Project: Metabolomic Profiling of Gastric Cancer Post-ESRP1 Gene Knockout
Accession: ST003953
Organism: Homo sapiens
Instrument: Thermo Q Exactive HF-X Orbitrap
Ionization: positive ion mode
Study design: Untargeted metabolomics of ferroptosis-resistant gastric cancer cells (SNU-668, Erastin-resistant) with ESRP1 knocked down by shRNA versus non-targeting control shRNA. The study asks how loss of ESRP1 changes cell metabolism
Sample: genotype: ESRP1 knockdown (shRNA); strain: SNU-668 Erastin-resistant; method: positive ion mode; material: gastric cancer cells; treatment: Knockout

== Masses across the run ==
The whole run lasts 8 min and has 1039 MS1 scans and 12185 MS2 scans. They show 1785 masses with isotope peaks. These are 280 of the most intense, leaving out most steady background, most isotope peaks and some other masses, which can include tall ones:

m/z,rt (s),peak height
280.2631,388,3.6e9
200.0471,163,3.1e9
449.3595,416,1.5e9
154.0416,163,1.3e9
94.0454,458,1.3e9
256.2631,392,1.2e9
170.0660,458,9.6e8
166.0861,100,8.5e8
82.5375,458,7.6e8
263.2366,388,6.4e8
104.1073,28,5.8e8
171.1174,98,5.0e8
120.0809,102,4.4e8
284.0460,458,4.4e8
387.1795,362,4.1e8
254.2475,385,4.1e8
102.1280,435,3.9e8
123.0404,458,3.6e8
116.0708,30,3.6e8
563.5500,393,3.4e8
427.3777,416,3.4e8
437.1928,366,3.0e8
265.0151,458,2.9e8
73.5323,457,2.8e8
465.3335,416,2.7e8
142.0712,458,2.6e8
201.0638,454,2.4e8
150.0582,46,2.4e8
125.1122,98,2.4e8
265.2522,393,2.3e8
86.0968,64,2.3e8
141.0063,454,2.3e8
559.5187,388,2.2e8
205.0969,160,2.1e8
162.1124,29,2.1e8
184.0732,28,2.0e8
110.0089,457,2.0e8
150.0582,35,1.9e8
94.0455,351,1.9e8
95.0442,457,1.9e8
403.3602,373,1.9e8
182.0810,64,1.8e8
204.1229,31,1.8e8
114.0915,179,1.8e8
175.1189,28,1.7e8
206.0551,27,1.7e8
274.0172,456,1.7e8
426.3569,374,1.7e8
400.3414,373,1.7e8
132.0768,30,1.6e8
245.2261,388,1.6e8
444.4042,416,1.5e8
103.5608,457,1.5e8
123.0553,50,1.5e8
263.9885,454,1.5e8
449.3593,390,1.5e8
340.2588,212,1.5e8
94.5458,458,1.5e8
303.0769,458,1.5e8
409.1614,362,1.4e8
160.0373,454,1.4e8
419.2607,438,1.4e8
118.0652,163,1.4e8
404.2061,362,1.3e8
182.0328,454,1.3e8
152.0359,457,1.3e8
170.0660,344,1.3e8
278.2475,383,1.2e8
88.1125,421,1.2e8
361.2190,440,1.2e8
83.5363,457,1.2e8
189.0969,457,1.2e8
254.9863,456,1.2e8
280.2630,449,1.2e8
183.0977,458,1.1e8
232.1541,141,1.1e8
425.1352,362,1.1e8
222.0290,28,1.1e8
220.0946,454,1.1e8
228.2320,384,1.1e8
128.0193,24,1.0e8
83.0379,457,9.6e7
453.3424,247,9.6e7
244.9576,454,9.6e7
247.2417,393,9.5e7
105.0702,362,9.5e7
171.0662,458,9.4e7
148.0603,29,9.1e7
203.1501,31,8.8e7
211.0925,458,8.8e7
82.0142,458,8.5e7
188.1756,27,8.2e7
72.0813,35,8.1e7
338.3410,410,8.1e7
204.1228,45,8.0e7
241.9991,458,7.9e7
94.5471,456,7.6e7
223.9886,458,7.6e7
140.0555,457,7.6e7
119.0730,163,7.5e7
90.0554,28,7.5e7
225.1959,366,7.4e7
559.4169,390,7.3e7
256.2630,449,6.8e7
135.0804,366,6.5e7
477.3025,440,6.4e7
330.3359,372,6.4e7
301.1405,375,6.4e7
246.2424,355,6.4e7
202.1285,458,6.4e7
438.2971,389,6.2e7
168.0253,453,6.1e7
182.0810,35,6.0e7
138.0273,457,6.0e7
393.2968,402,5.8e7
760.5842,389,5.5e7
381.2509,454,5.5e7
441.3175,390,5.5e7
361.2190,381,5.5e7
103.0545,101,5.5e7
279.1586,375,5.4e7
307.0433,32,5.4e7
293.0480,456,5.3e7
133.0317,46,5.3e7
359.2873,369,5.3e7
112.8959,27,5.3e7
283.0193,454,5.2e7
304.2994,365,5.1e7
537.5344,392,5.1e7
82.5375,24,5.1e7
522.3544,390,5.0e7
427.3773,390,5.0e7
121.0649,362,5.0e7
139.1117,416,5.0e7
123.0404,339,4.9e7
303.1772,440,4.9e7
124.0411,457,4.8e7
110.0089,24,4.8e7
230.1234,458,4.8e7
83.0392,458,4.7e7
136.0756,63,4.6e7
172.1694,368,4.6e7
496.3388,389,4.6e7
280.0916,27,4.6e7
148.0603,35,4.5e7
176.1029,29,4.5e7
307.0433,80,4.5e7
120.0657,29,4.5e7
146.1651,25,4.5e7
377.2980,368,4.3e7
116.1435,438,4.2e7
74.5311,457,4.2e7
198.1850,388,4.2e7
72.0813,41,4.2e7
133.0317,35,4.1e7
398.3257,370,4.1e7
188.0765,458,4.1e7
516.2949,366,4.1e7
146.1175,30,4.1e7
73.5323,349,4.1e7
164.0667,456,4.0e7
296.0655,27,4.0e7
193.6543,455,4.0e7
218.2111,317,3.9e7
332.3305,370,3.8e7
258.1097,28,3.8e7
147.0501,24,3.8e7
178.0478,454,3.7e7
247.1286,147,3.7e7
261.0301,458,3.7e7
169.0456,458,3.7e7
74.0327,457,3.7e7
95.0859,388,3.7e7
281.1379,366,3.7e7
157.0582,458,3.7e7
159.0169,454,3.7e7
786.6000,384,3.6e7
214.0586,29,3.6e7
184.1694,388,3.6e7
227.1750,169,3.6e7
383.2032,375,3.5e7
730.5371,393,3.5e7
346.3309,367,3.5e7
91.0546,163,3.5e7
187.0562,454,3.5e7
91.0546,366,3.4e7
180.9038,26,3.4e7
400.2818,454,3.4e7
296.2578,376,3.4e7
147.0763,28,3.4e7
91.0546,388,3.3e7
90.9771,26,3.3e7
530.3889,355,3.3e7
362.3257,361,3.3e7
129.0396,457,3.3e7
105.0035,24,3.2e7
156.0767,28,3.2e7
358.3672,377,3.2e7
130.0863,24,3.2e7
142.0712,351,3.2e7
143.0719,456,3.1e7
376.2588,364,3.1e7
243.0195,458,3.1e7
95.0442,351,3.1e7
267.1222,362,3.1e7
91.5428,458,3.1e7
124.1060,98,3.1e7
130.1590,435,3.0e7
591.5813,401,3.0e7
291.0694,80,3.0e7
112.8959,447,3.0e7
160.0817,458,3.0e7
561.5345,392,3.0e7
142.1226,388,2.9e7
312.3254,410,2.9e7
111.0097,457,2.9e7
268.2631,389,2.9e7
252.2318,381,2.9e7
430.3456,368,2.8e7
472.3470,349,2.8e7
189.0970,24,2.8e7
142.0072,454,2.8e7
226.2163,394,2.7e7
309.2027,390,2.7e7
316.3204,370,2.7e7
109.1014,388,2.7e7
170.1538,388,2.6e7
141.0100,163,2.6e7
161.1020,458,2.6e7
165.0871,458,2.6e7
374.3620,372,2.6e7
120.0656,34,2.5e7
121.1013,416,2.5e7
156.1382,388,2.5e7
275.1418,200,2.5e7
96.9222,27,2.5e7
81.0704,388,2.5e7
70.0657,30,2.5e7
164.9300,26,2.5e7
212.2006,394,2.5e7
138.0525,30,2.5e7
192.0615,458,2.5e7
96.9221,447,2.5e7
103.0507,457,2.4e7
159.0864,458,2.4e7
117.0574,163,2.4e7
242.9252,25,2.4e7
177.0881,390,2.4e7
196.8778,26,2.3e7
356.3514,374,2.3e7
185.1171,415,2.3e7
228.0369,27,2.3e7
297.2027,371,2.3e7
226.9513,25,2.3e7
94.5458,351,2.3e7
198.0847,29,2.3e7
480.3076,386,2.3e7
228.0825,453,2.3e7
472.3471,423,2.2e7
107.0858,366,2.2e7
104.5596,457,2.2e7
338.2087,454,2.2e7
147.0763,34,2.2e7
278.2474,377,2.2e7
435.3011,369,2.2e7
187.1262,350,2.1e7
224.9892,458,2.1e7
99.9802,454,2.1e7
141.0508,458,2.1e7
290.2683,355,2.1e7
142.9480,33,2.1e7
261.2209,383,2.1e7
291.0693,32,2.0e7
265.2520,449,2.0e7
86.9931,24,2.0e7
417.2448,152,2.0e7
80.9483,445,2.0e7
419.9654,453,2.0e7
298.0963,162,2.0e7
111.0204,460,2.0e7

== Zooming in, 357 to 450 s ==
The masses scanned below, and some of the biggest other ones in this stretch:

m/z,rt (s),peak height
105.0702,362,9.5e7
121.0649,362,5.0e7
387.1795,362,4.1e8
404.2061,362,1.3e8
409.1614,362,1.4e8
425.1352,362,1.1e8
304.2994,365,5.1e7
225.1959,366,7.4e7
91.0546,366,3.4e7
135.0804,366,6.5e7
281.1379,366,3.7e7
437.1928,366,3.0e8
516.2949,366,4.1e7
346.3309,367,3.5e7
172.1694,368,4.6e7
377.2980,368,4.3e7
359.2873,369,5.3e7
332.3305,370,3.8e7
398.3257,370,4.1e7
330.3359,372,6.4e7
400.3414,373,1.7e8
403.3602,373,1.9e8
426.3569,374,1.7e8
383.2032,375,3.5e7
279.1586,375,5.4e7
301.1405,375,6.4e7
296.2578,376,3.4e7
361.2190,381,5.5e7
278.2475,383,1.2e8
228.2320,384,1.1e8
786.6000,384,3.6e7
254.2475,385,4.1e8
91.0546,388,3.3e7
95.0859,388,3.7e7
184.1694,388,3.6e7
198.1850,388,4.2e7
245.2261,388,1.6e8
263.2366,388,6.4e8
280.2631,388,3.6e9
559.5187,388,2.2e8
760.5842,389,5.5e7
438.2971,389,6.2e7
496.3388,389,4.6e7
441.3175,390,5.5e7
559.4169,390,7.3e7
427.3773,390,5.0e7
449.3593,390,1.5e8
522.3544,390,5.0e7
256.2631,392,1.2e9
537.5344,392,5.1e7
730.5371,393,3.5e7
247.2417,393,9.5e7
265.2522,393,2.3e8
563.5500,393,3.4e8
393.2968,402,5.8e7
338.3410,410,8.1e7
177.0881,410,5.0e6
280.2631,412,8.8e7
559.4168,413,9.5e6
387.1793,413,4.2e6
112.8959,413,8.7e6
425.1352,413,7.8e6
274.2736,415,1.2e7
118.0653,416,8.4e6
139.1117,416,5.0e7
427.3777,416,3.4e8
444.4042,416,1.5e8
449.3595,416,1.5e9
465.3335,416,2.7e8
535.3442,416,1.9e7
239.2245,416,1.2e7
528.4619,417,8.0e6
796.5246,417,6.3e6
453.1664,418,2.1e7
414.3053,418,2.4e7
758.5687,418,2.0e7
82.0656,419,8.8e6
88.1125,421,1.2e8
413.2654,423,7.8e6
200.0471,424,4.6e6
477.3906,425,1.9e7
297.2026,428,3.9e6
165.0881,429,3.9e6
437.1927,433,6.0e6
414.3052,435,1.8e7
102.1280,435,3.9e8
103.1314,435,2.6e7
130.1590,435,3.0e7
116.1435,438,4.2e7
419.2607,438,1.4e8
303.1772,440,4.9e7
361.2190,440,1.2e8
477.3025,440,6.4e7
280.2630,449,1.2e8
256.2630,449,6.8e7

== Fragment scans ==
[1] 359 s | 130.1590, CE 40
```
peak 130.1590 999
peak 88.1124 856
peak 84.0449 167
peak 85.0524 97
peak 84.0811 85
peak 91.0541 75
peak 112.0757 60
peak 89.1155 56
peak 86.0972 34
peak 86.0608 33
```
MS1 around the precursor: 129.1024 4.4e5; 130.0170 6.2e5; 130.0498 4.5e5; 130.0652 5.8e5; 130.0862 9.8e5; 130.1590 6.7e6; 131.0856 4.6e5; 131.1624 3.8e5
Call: The ion is C8H20N+. (p = 0.98). Likely class: Organonitrogen compounds. A better scan would help confirm this.
Assigned peaks: 130.1590 = C8H20N+ precursor; 88.1124 = C5H14N+ loss of C3H6; 86.0972 = C5H12N+ loss of C3H8

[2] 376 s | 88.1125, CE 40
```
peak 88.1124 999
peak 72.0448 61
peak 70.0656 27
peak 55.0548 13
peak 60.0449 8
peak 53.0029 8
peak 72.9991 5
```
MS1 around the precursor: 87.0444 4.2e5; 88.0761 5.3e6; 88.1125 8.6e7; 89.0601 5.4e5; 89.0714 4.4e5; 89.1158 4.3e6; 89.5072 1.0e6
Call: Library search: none. Formula: undetermined.

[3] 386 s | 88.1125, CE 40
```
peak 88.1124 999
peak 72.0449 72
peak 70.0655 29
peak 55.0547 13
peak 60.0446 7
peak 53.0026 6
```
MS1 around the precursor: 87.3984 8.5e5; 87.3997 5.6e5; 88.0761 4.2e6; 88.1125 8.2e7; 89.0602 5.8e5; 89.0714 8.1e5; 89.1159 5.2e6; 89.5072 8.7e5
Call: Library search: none. Formula: undetermined.

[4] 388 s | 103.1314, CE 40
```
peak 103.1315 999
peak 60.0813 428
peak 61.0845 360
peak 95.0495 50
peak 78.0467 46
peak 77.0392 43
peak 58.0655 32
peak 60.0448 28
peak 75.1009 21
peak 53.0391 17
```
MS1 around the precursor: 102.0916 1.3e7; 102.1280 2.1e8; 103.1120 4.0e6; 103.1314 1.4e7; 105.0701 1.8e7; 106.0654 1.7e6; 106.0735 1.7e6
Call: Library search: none. Formula: undetermined. Mass differences fit C3H6 to 61.0845.

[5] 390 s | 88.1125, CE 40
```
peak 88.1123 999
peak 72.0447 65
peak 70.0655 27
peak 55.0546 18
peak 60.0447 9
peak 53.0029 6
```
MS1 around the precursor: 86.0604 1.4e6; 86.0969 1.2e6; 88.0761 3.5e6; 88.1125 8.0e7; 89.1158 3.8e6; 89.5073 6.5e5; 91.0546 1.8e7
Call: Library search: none. Formula: undetermined.

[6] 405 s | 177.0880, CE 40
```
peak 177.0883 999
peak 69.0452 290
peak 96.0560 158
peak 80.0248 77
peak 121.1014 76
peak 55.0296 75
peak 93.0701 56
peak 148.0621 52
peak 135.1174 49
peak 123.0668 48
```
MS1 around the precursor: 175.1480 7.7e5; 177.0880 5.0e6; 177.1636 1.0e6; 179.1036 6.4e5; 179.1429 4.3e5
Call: C7H9N6+; most likely C7H8N6 as [M+H]+. No structure assigned. (p = 0.79).
Assigned peaks: 177.0883 = C7H9N6+ precursor; 148.0621 = C6H6N5+ loss of CH3N; 123.0668 = C5H7N4+ loss of C2H2N2; 96.0560 = C4H6N3+ loss of C3H3N3; 80.0248 = C3H2N3+ loss of C4H7N3; 69.0452 = C3H5N2+ loss of C4H4N4; 55.0296 = C2H3N2+ loss of C5H6N4

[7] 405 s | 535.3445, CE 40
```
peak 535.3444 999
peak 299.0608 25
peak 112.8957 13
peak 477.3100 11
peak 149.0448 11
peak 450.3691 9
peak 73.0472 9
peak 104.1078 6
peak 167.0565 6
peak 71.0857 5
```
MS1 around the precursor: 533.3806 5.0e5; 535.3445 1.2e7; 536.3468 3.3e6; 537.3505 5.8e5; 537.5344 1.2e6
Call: Likely siloxane background ion. (p = 0.95)

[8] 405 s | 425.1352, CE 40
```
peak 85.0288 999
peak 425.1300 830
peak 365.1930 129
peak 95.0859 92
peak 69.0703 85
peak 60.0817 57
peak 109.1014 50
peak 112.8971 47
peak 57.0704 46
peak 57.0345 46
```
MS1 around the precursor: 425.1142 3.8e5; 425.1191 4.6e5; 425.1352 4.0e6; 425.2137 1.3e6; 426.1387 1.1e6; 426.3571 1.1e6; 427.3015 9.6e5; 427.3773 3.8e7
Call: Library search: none. Candidate ion formulas, none certain: C25H22NaO5+, score 0.53. The first would be C25H22O5 as [M+Na]+. If C25H22NaO5+: fragment formulas: 109.1014 C8H13+, 95.0859 C7H11+, 85.0288 C4H5O2+, 69.0703 C5H9+, 57.0704 C4H9+, 57.0345 C3H5O+.

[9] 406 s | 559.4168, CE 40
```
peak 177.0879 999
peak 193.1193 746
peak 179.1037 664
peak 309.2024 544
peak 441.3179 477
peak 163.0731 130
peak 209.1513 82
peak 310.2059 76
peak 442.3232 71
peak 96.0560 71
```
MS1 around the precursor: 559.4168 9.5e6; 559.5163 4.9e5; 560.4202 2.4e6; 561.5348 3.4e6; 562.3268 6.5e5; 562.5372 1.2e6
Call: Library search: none. Candidate ion formulas, none certain: C27H55N6O6+, score 0.48. Fragments with one fitting formula: 96.0560 C4H6N3+.

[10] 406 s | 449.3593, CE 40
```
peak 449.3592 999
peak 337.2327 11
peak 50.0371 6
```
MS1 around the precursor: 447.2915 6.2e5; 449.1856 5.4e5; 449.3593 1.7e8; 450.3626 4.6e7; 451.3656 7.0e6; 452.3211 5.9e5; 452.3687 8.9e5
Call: The ion is C26H50NaO4+. A better scan would help confirm this.

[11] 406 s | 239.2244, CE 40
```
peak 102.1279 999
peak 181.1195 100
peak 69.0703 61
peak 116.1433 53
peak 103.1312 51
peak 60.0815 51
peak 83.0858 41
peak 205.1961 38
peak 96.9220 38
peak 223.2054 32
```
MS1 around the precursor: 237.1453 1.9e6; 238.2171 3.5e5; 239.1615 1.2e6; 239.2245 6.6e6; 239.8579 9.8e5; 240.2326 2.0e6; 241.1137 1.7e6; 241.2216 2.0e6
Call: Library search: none. Formula: undetermined. Fragments with one fitting formula: 116.1433 C7H18N+, 102.1279 C6H16N+, 60.0815 C3H10N+.

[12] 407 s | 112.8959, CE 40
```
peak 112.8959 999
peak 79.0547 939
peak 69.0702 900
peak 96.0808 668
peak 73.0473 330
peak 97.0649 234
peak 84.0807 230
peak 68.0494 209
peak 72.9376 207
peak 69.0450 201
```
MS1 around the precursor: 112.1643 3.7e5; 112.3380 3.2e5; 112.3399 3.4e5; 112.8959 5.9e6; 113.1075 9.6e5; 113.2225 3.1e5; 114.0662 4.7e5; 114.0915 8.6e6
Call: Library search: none. Formula: undetermined.

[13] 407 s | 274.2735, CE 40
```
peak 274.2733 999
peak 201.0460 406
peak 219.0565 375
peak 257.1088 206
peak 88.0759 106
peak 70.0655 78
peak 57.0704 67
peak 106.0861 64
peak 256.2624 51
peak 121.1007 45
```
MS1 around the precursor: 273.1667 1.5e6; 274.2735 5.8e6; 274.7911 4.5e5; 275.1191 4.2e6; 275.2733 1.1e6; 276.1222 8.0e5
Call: The ion is C16H36NO2+.

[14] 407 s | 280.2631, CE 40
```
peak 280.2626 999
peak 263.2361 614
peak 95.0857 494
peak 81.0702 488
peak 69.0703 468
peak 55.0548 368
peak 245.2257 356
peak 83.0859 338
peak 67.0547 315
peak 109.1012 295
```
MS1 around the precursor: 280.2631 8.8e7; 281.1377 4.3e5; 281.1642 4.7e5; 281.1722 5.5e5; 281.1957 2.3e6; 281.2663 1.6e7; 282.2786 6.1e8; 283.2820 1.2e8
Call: The ion is C18H34NO+. (p = 1.00). Likely class: Fatty Acyls.
Assigned peaks: 280.2626 = C18H34NO+ precursor; 245.2257 = C18H29+ loss of H2O + NH3; 109.1012 = C8H13+ loss of C10H21NO; 95.0857 = C7H11+ loss of C11H23NO; 83.0859 = C6H11+ loss of C12H23NO; 81.0702 = C6H9+ loss of C12H25NO; 69.0703 = C5H9+; 67.0547 = C5H7+; 55.0548 = C4H7+

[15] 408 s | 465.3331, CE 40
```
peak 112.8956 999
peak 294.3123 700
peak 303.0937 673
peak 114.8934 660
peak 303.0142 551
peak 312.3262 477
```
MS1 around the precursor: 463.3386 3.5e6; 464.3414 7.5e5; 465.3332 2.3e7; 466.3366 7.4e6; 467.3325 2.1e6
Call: Appears at about the same time as scan 10, and the two masses fit one molecule, C26H50O4, as [M+Na]+ there and [M+K]+ here. That would make the ion C26H50KO4+.

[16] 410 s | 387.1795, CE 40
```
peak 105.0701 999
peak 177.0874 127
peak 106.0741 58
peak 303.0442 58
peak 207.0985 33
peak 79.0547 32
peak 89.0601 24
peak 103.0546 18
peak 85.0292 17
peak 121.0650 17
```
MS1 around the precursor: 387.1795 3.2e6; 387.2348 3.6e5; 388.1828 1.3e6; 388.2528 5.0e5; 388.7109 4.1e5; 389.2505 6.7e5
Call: Tentatively Cc1ccc(C2OC3COC(c4ccc(C)cc4)OC3C(C(O)CO)O2)cc1 (C22H26O6, [M+H]+). (p = 0.58).
Assigned peaks: 105.0701 = C8H9+
Chance of each structure for C22H26O6 [M+H]+: Cc1ccc(C2OC3COC(c4ccc(C)cc4)OC3C(C(O)CO)O2)cc1: 0.58; something else: 0.42

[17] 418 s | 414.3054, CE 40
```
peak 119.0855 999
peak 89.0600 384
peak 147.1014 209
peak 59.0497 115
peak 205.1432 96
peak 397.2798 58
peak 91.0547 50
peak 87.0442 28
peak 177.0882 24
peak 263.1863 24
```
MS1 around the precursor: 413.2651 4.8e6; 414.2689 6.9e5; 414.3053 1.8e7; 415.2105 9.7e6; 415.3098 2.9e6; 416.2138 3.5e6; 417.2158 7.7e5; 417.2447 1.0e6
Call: C19H44NO8+; most likely C19H40O8 as [M+NH4]+. No structure assigned. (p = 0.77).
Assigned peaks: 397.2798 = C19H41O8+ loss of NH3; 205.1432 = C10H21O4+; 147.1014 = C7H15O3+; 119.0855 = C9H11+; 91.0547 = C7H7+; 89.0600 = C4H9O2+; 59.0497 = C3H7O+

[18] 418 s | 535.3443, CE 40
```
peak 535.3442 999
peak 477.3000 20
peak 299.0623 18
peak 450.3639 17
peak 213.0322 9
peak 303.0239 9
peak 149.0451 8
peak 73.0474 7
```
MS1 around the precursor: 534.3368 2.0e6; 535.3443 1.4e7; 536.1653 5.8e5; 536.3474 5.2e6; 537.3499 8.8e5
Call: Likely siloxane background ion. (p = 0.95)

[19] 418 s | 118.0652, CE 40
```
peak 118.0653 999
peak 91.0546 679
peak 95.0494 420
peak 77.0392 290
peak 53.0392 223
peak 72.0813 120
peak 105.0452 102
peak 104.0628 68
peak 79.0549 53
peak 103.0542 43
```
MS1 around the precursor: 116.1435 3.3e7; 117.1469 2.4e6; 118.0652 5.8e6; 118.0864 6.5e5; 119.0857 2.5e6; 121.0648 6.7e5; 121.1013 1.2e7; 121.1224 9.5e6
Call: Tentative composition C8H8N+. May be an in-source fragment. (p = 0.64).
Assigned peaks: 118.0653 = C8H8N+ precursor; 91.0546 = C7H7+ loss of HCN; 79.0549 = C6H7+ loss of C2HN; 77.0392 = C6H5+ loss of C2H3N; 53.0392 = C4H5+ loss of C4H3N

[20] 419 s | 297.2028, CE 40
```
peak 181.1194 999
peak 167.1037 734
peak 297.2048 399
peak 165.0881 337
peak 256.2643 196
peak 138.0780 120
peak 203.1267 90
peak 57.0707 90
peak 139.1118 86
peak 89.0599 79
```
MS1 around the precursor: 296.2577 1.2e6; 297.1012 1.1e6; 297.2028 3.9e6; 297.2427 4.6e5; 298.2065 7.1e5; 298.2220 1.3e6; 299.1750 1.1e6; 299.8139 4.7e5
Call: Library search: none. Candidate ion formulas, none certain: C13H25N6O2+, score 0.43. Fragments with one fitting formula: 138.0780 C5H8N5+, 89.0599 C4H9O2+.

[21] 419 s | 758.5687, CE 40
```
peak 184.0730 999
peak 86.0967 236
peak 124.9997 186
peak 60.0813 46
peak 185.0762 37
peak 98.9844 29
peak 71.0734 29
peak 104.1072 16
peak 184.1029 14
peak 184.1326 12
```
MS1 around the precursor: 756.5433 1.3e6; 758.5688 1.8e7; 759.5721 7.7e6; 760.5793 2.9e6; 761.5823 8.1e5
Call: Lipid: PC 34:2 (C42H80NO8P, [M+H]+).
Assigned peaks: 184.0730 = C5H15NO4P+; 124.9997 = C2H6O4P+; 86.0967 = C5H12N+; 60.0813 = C3H10N+

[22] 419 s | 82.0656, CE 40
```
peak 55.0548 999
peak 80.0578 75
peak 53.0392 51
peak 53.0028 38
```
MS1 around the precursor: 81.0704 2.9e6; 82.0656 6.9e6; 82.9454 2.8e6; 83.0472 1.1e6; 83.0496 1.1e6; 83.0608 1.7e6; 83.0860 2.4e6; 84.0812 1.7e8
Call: Tentative composition C5H8N+. (p = 0.64).
Assigned peaks: 55.0548 = C4H7+ loss of HCN; 53.0392 = C4H5+ loss of CH3N

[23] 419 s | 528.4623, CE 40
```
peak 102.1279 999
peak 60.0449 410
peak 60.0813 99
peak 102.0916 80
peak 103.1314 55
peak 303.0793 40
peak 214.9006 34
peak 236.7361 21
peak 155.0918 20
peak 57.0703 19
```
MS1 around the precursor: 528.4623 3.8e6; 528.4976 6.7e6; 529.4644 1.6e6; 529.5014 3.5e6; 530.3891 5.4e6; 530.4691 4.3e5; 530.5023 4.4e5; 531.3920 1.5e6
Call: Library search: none. Candidate ion formulas, none certain: C31H62NO5+, score 0.90. Fragments with one fitting formula: 102.1279 C6H16N+, 102.0916 C5H12NO+, 60.0813 C3H10N+, 60.0449 C2H6NO+. The spectrum may be mixed.

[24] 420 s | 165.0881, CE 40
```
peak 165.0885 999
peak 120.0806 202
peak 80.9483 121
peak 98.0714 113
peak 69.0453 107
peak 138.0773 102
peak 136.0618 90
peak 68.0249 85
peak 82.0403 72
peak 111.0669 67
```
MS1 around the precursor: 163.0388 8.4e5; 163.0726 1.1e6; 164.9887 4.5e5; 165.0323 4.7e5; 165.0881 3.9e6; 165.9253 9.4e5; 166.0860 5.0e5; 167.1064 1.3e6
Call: Tentative composition C6H9N6+. The call may need more than this one scan. (p = 0.83).
Assigned peaks: 165.0885 = C6H9N6+ precursor; 138.0773 = C5H8N5+ loss of HCN; 136.0618 = C5H6N5+ loss of CH3N; 111.0669 = C4H7N4+ loss of C2H2N2; 98.0714 = C4H8N3+ loss of C2HN3; 82.0403 = C3H4N3+ loss of C3H5N3; 69.0453 = C3H5N2+ loss of C3H4N4

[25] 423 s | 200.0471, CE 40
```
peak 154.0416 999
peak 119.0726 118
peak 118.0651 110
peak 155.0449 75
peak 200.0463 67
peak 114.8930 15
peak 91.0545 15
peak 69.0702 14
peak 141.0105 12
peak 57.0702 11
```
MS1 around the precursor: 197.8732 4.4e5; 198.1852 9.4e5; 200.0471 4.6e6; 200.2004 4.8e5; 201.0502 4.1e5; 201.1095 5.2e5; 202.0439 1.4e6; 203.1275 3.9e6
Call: Fenclonine, C9H10ClNO2, [M+H]+, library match (level 2). SMILES NC(Cc1ccc(Cl)cc1)C(=O)O. Belongs to Carboxylic acids and derivatives.
Assigned peaks: 200.0463 = C9H11ClNO2+ precursor; 154.0416 = C8H9ClN+ loss of CH2O2; 141.0105 = C7H6ClO+ loss of C2H5NO; 119.0726 = C8H9N+•; 118.0651 = C8H8N+ loss of CH3ClO2

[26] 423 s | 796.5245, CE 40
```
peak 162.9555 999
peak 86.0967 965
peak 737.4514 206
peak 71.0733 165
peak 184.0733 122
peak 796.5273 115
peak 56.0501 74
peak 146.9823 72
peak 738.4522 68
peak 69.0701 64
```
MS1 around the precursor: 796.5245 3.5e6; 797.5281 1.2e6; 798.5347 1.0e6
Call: Appears at about the same time as scan 21, and together they fit one molecule, C42H80NO8P, as [M+H]+ there and [M+K]+ here. [M+K]+ of PC 34:2, C42H80NO8P. This ion alone may not settle the call. (p = 0.91).
Assigned peaks: 796.5273 = C42H80KNO8P+ precursor; 737.4514 = C39H71KO8P+ loss of C3H9N; 162.9555 = C2H5KO4P+; 86.0967 = C5H12N+; 69.0701 = C5H9+; 56.0501 = C3H6N+

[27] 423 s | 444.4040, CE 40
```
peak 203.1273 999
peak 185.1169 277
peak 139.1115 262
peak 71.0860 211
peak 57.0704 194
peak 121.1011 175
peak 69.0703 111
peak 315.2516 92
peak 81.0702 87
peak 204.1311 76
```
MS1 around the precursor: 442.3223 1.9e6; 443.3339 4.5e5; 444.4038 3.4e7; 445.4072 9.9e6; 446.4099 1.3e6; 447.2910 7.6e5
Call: This mass peaks at the same time as that of scan 10, and the two masses fit one molecule, C26H50O4, as [M+Na]+ there and [M+NH4]+ here. So this ion is probably C26H54NO4+.
Assigned peaks: 203.1273 = C10H19O4+; 185.1169 = C10H17O3+; 139.1115 = C9H15O+; 121.1011 = C9H13+; 81.0702 = C6H9+; 71.0860 = C5H11+; 69.0703 = C5H9+; 57.0704 = C4H9+

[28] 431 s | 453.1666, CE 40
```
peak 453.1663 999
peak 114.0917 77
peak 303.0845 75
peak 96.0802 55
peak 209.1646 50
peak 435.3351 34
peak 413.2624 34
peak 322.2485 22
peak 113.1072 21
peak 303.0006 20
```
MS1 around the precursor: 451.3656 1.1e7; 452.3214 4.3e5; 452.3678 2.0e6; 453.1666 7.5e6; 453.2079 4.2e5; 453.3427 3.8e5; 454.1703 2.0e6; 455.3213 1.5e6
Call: Tentative composition C24H30KO6+. This ion alone may not settle the call.

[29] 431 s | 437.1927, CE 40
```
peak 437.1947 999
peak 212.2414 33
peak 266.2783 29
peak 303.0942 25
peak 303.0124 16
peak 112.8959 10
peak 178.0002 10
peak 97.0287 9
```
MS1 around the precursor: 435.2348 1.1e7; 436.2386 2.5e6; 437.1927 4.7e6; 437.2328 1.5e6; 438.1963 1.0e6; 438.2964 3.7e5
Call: The ion is C24H30NaO6+. This ion alone may not settle the call.

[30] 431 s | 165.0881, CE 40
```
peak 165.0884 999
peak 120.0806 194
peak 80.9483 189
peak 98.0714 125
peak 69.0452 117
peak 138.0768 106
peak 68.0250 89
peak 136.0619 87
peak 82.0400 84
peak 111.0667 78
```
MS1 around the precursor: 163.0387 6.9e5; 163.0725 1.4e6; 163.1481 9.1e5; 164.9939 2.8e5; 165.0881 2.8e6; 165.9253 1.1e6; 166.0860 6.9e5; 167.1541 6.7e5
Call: Tentative composition C6H9N6+. The call may need more than this one scan. (p = 0.83).
Assigned peaks: 165.0884 = C6H9N6+ precursor; 138.0768 = C5H8N5+ loss of HCN; 136.0619 = C5H6N5+ loss of CH3N; 111.0667 = C4H7N4+ loss of C2H2N2; 98.0714 = C4H8N3+ loss of C2HN3; 82.0400 = C3H4N3+ loss of C3H5N3; 69.0452 = C3H5N2+ loss of C3H4N4

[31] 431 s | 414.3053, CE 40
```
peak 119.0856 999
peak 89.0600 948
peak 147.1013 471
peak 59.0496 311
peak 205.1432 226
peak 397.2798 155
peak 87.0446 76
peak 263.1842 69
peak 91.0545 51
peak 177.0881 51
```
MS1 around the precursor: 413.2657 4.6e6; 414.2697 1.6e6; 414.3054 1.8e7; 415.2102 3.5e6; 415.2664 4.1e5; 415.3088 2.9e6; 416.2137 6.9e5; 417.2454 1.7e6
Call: C19H44NO8+; most likely C19H40O8 as [M+NH4]+. No structure assigned. (p = 0.77).
Assigned peaks: 397.2798 = C19H41O8+ loss of NH3; 205.1432 = C10H21O4+; 147.1013 = C7H15O3+; 119.0856 = C9H11+; 91.0545 = C7H7+; 89.0600 = C4H9O2+; 87.0446 = C4H7O2+; 59.0496 = C3H7O+

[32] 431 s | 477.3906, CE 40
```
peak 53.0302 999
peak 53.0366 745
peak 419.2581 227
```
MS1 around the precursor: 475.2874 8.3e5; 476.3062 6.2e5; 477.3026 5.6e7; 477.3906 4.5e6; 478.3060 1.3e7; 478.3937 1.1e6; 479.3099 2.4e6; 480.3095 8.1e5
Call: The ion is C28H54NaO4+. This ion alone may not settle the call. The spectrum may be mixed.

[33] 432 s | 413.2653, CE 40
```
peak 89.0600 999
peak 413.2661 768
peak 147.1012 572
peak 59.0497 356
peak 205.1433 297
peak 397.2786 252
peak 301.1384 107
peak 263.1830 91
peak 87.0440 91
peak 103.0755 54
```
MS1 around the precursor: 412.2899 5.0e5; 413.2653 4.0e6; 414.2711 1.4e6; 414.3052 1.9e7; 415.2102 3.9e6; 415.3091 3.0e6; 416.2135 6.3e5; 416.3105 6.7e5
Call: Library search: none. Candidate ion formulas, none certain: C24H38NaO4+, score 0.18. Fragments with one fitting formula: 103.0755 C5H11O2+, 89.0600 C4H9O2+, 87.0440 C4H7O2+, 59.0497 C3H7O+. Often a marker: 89.0600 (polyethylene glycol unit); isomers are possible.

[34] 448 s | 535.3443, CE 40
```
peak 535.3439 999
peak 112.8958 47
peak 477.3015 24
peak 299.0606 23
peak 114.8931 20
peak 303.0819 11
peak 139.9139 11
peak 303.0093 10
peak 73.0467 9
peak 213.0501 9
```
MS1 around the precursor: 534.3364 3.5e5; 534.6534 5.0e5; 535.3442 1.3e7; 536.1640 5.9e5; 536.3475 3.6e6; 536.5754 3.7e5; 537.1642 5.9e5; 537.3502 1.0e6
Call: Likely siloxane background ion. (p = 0.95)

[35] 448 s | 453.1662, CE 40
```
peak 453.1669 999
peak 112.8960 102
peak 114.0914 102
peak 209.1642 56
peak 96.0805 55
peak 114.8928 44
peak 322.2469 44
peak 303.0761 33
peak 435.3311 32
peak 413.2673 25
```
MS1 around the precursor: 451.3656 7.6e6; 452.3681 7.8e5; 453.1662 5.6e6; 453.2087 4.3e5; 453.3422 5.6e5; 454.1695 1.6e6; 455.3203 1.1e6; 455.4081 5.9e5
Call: Tentative composition C24H30KO6+. This ion alone may not settle the call.

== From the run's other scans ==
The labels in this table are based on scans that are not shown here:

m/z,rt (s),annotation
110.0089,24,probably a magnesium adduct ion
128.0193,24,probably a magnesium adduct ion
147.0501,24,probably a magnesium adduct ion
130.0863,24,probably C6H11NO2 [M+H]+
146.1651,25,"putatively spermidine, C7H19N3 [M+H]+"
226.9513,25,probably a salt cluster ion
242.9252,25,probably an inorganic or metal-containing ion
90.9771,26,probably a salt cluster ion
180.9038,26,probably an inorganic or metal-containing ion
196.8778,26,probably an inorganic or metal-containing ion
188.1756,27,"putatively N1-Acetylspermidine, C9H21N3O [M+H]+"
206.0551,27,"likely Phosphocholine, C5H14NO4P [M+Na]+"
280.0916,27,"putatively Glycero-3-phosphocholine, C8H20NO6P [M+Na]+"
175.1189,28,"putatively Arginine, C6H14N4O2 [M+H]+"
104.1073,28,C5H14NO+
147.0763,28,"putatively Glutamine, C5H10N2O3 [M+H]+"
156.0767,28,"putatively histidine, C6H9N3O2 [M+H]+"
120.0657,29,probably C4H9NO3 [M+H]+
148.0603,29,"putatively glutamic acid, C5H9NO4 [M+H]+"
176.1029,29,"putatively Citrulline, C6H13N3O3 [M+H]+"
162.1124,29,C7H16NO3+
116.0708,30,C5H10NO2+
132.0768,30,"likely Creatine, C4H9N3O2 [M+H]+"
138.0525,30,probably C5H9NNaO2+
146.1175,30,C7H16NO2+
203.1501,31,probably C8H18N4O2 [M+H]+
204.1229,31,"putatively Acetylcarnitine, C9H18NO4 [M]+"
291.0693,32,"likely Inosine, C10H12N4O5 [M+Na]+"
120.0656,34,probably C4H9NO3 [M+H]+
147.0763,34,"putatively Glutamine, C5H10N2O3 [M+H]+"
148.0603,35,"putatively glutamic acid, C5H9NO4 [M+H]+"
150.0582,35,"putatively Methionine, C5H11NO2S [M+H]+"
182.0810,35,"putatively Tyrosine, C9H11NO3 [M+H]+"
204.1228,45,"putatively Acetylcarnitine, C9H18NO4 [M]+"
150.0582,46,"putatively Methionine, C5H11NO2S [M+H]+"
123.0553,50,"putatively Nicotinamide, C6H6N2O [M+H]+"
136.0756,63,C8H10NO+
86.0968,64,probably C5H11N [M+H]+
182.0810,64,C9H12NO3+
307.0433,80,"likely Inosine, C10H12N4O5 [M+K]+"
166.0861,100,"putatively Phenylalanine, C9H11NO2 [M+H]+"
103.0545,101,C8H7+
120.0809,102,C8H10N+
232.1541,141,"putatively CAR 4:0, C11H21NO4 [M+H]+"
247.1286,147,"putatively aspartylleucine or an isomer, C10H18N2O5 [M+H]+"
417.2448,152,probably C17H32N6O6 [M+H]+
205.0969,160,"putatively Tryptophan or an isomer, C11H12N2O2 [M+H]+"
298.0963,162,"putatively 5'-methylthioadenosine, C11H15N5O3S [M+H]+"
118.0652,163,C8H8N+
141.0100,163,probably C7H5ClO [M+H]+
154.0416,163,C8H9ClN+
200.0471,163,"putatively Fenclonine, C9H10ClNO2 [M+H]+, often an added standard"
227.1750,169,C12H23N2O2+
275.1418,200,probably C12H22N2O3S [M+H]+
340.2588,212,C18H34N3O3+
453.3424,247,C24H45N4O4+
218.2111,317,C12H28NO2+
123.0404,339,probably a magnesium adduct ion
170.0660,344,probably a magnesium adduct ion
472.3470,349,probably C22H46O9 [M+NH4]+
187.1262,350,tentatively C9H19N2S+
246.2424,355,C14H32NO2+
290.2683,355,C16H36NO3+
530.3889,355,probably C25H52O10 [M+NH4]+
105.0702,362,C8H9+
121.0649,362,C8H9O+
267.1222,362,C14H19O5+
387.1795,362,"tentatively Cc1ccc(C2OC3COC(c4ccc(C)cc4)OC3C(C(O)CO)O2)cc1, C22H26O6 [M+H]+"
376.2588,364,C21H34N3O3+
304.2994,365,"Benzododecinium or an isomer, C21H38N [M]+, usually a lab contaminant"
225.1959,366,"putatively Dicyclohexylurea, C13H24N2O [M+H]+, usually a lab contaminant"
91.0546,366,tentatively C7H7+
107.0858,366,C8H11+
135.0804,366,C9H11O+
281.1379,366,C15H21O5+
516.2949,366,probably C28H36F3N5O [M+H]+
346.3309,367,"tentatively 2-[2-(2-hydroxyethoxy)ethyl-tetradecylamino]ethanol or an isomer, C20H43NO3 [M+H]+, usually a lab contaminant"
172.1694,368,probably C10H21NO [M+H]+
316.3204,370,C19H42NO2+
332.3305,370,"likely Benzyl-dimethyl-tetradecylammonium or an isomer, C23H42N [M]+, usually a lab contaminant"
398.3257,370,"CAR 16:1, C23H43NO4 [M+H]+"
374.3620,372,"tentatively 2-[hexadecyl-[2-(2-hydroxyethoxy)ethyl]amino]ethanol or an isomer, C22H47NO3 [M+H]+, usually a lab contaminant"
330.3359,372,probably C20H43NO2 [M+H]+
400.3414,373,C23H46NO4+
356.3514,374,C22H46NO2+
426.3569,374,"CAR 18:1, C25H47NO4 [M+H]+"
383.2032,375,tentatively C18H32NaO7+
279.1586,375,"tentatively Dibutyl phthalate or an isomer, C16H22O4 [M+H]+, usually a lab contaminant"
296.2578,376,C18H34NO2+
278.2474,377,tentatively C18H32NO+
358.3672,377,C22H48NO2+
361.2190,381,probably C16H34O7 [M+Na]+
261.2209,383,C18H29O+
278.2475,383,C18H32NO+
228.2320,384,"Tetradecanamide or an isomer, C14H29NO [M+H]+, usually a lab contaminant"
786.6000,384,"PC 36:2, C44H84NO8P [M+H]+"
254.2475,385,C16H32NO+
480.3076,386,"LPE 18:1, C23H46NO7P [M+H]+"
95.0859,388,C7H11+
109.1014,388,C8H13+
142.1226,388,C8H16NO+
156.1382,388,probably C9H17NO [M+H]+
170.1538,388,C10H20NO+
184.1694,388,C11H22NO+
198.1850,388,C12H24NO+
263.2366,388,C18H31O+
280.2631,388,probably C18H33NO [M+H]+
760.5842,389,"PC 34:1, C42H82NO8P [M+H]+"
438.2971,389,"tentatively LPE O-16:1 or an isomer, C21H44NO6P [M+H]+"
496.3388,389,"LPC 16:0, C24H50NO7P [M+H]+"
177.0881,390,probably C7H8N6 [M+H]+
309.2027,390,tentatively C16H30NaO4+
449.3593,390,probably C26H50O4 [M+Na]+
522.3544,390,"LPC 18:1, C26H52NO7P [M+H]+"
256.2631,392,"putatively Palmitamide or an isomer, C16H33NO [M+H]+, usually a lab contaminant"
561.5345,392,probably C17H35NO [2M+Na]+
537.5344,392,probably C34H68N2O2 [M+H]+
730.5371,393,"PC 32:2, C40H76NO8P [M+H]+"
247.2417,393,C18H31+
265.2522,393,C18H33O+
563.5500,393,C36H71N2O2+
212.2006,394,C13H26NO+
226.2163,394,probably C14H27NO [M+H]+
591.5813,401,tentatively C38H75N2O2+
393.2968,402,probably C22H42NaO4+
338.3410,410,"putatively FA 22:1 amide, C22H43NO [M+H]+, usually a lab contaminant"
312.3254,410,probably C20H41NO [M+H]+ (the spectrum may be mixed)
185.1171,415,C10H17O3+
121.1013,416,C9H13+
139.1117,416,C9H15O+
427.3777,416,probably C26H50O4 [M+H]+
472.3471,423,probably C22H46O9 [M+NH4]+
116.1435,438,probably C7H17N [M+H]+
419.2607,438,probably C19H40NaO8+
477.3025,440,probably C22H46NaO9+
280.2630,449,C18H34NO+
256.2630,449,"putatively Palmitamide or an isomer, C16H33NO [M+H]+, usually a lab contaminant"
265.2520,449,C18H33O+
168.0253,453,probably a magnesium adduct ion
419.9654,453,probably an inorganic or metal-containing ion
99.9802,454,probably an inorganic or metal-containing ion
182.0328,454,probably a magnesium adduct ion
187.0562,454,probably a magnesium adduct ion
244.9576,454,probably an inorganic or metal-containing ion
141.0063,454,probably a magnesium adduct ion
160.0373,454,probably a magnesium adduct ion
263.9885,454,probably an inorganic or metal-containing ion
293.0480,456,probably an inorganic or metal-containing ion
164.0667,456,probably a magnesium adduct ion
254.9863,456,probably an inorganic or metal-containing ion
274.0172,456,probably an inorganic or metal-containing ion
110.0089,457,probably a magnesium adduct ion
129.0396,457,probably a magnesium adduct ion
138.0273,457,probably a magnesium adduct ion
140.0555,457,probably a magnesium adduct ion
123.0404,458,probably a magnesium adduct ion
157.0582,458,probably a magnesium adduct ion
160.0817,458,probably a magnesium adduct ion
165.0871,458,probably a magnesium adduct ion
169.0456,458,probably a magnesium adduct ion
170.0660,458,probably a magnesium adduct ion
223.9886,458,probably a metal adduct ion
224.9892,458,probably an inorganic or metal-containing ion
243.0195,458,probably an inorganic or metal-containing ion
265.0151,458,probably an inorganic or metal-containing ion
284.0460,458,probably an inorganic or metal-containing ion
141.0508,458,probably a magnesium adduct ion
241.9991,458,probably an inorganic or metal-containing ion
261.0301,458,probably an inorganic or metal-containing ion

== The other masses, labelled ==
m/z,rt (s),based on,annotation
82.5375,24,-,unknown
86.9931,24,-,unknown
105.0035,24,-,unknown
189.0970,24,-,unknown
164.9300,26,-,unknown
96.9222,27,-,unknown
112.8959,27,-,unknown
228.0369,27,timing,probably [M+2Na-H]+ of the molecule that gives 206.0551 (likely Phosphocholine)
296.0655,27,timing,probably [M+K]+ of the molecule that gives 280.0916 (putatively Glycero-3-phosphocholine)
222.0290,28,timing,probably [M+K]+ of the molecule that gives 206.0551 (likely Phosphocholine)
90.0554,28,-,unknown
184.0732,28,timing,probably [M+H]+ of the molecule that gives 206.0551 (likely Phosphocholine)
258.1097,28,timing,probably [M+H]+ of the molecule that gives 280.0916 (putatively Glycero-3-phosphocholine)
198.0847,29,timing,probably [M+Na]+ of the molecule that gives 176.1029 (putatively Citrulline)
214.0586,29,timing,probably [M+K]+ of the molecule that gives 176.1029 (putatively Citrulline)
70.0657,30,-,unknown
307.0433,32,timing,probably [M+K]+ of the molecule that gives 291.0693 (likely Inosine)
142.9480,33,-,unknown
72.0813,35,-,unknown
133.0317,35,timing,probably [M+H-NH3]+ of the molecule that gives 150.0582 (putatively Methionine)
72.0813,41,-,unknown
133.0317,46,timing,probably [M+H-NH3]+ of the molecule that gives 150.0582 (putatively Methionine)
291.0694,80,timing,probably [M+Na]+ of the molecule that gives 307.0433 (likely Inosine)
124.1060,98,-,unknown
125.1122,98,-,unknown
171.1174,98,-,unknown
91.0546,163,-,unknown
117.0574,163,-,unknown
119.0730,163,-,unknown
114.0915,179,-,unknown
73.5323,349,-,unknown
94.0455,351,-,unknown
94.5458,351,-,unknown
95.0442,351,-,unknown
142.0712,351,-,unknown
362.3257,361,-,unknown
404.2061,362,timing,probably [M+NH4]+ of the molecule that gives 387.1795 (C22H26O6)
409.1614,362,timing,probably [M+Na]+ of the molecule that gives 387.1795 (C22H26O6)
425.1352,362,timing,probably [M+K]+ of the molecule that gives 387.1795 (C22H26O6)
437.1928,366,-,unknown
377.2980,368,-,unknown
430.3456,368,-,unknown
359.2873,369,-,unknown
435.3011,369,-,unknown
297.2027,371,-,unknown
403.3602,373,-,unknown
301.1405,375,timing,"probably [M+Na]+ of the molecule that gives 279.1586 (tentatively Dibutyl phthalate or an isomer), usually a lab contaminant"
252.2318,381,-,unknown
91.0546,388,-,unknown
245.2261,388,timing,probably [M+H-H2O]+ of the molecule that gives 263.2366 (C18H30O)
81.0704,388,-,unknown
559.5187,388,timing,probably [2M+H]+ of the molecule that gives 280.2631 (C18H33NO)
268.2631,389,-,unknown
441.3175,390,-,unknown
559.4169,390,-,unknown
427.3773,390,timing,probably [M+H]+ of the molecule that gives 449.3593 (C26H50O4)
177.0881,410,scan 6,probably C7H8N6 [M+H]+
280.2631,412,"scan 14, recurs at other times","C18H34NO+ (perhaps background, or a peak's tail)"
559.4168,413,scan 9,unknown
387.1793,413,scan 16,"tentatively Cc1ccc(C2OC3COC(c4ccc(C)cc4)OC3C(C(O)CO)O2)cc1, C22H26O6 [M+H]+"
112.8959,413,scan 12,unknown
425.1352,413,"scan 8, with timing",probably [M+K]+ of the molecule that gives 387.1793 (C22H26O6)
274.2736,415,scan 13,probably C16H36NO2+
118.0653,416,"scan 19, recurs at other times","tentatively C8H8N+ (perhaps background, or a peak's tail)"
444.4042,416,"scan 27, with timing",probably [M+NH4]+ of the molecule that gives 427.3777 (C26H50O4)
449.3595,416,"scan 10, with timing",probably [M+Na]+ of the molecule that gives 427.3777 (C26H50O4)
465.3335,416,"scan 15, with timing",probably [M+K]+ of the molecule that gives 427.3777 (C26H50O4)
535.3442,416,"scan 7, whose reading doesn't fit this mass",unknown
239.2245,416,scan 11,unknown
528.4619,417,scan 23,unknown
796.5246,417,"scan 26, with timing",probably [M+K]+ of the molecule that gives 758.5687 (PC 34:2)
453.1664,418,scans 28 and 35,tentatively C24H30KO6+
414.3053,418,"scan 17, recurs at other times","probably C19H40O8 [M+NH4]+ (perhaps background, or a peak's tail)"
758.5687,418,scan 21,"PC 34:2, C42H80NO8P [M+H]+"
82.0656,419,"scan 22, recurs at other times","tentatively C5H8N+ (perhaps background, or a peak's tail)"
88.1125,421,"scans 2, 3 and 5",unknown
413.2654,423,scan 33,unknown
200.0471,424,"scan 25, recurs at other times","putatively Fenclonine, C9H10ClNO2 [M+H]+, often an added standard (perhaps background, or a peak's tail)"
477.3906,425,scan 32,probably C28H54NaO4+ (the spectrum may be mixed)
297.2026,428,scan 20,unknown
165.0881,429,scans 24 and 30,tentatively C6H9N6+
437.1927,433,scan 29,probably C24H30NaO6+
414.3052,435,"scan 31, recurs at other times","probably C19H40O8 [M+NH4]+ (perhaps background, or a peak's tail)"
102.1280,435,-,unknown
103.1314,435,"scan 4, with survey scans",probably an isotope peak of 102.1280
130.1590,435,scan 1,probably C8H20N+
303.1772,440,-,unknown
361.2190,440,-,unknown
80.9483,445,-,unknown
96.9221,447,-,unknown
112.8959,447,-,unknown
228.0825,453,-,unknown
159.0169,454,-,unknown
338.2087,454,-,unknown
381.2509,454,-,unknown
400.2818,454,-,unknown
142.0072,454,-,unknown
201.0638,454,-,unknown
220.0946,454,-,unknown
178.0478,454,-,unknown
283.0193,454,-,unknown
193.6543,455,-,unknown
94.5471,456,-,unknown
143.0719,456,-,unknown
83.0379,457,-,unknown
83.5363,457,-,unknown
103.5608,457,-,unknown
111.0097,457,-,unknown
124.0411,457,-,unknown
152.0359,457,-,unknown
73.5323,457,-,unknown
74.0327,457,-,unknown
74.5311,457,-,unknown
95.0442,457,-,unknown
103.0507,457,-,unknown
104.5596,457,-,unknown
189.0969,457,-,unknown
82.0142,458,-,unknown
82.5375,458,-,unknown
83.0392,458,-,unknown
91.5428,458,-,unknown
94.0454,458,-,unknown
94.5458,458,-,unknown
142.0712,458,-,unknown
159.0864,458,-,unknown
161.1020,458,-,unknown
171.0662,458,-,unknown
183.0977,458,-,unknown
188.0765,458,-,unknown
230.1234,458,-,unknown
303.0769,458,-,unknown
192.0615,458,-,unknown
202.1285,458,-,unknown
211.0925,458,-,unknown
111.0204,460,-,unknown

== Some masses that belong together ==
- At 27 s, 4 masses probably come from one molecule, likely Phosphocholine (C5H14NO4P): 206.0551 [M+Na]+, 184.0732 [M+H]+, 222.0290 [M+K]+ and 228.0369 [M+2Na-H]+.
- At 27 s, 3 masses probably come from one molecule, putatively Glycero-3-phosphocholine (C8H20NO6P): 280.0916 [M+Na]+, 258.1097 [M+H]+ and 296.0655 [M+K]+.
- At 29 s, 3 masses probably come from one molecule, putatively Citrulline (C6H13N3O3): 176.1029 [M+H]+, 198.0847 [M+Na]+ and 214.0586 [M+K]+.
- At 32 s, 2 masses probably come from one molecule, likely Inosine (C10H12N4O5): 291.0693 [M+Na]+ and 307.0433 [M+K]+.
- At 35 s, 2 masses probably come from one molecule, putatively Methionine (C5H11NO2S): 150.0582 [M+H]+ and 133.0317 [M+H-NH3]+.
- At 46 s, 2 masses probably come from one molecule, putatively Methionine (C5H11NO2S): 150.0582 [M+H]+ and 133.0317 [M+H-NH3]+.
- At 80 s, 2 masses probably come from one molecule, likely Inosine (C10H12N4O5): 307.0433 [M+K]+ and 291.0694 [M+Na]+.
- At 362 s, 4 masses probably come from one molecule, tentatively Cc1ccc(C2OC3COC(c4ccc(C)cc4)OC3C(C(O)CO)O2)cc1 (C22H26O6): 387.1795 [M+H]+, 409.1614 [M+Na]+, 404.2061 [M+NH4]+ and 425.1352 [M+K]+.
- At 375 s, 2 masses probably come from one molecule, tentatively Dibutyl phthalate or an isomer (C16H22O4), usually a lab contaminant: 279.1586 [M+H]+ and 301.1405 [M+Na]+.
- At 388 s, 2 masses probably come from one molecule, C18H33NO: 280.2631 [M+H]+ and 559.5187 [2M+H]+.
- At 388 s, 2 masses probably come from one molecule, C18H30O: 263.2366 [M+H]+ and 245.2261 [M+H-H2O]+.
- At 390 s, 2 masses probably come from one molecule, C26H50O4: 449.3593 [M+Na]+ and 427.3773 [M+H]+.
- At 413 s, 2 masses probably come from one molecule, tentatively Cc1ccc(C2OC3COC(c4ccc(C)cc4)OC3C(C(O)CO)O2)cc1 (C22H26O6): 387.1793 [M+H]+ and 425.1352 [M+K]+.
- At 416 s, 4 masses probably come from one molecule, C26H50O4: 427.3777 [M+H]+, 449.3595 [M+Na]+, 444.4042 [M+NH4]+ and 465.3335 [M+K]+.
- At 418 s, 2 masses probably come from one molecule, PC 34:2 (C42H80NO8P): 758.5687 [M+H]+ and 796.5246 [M+K]+.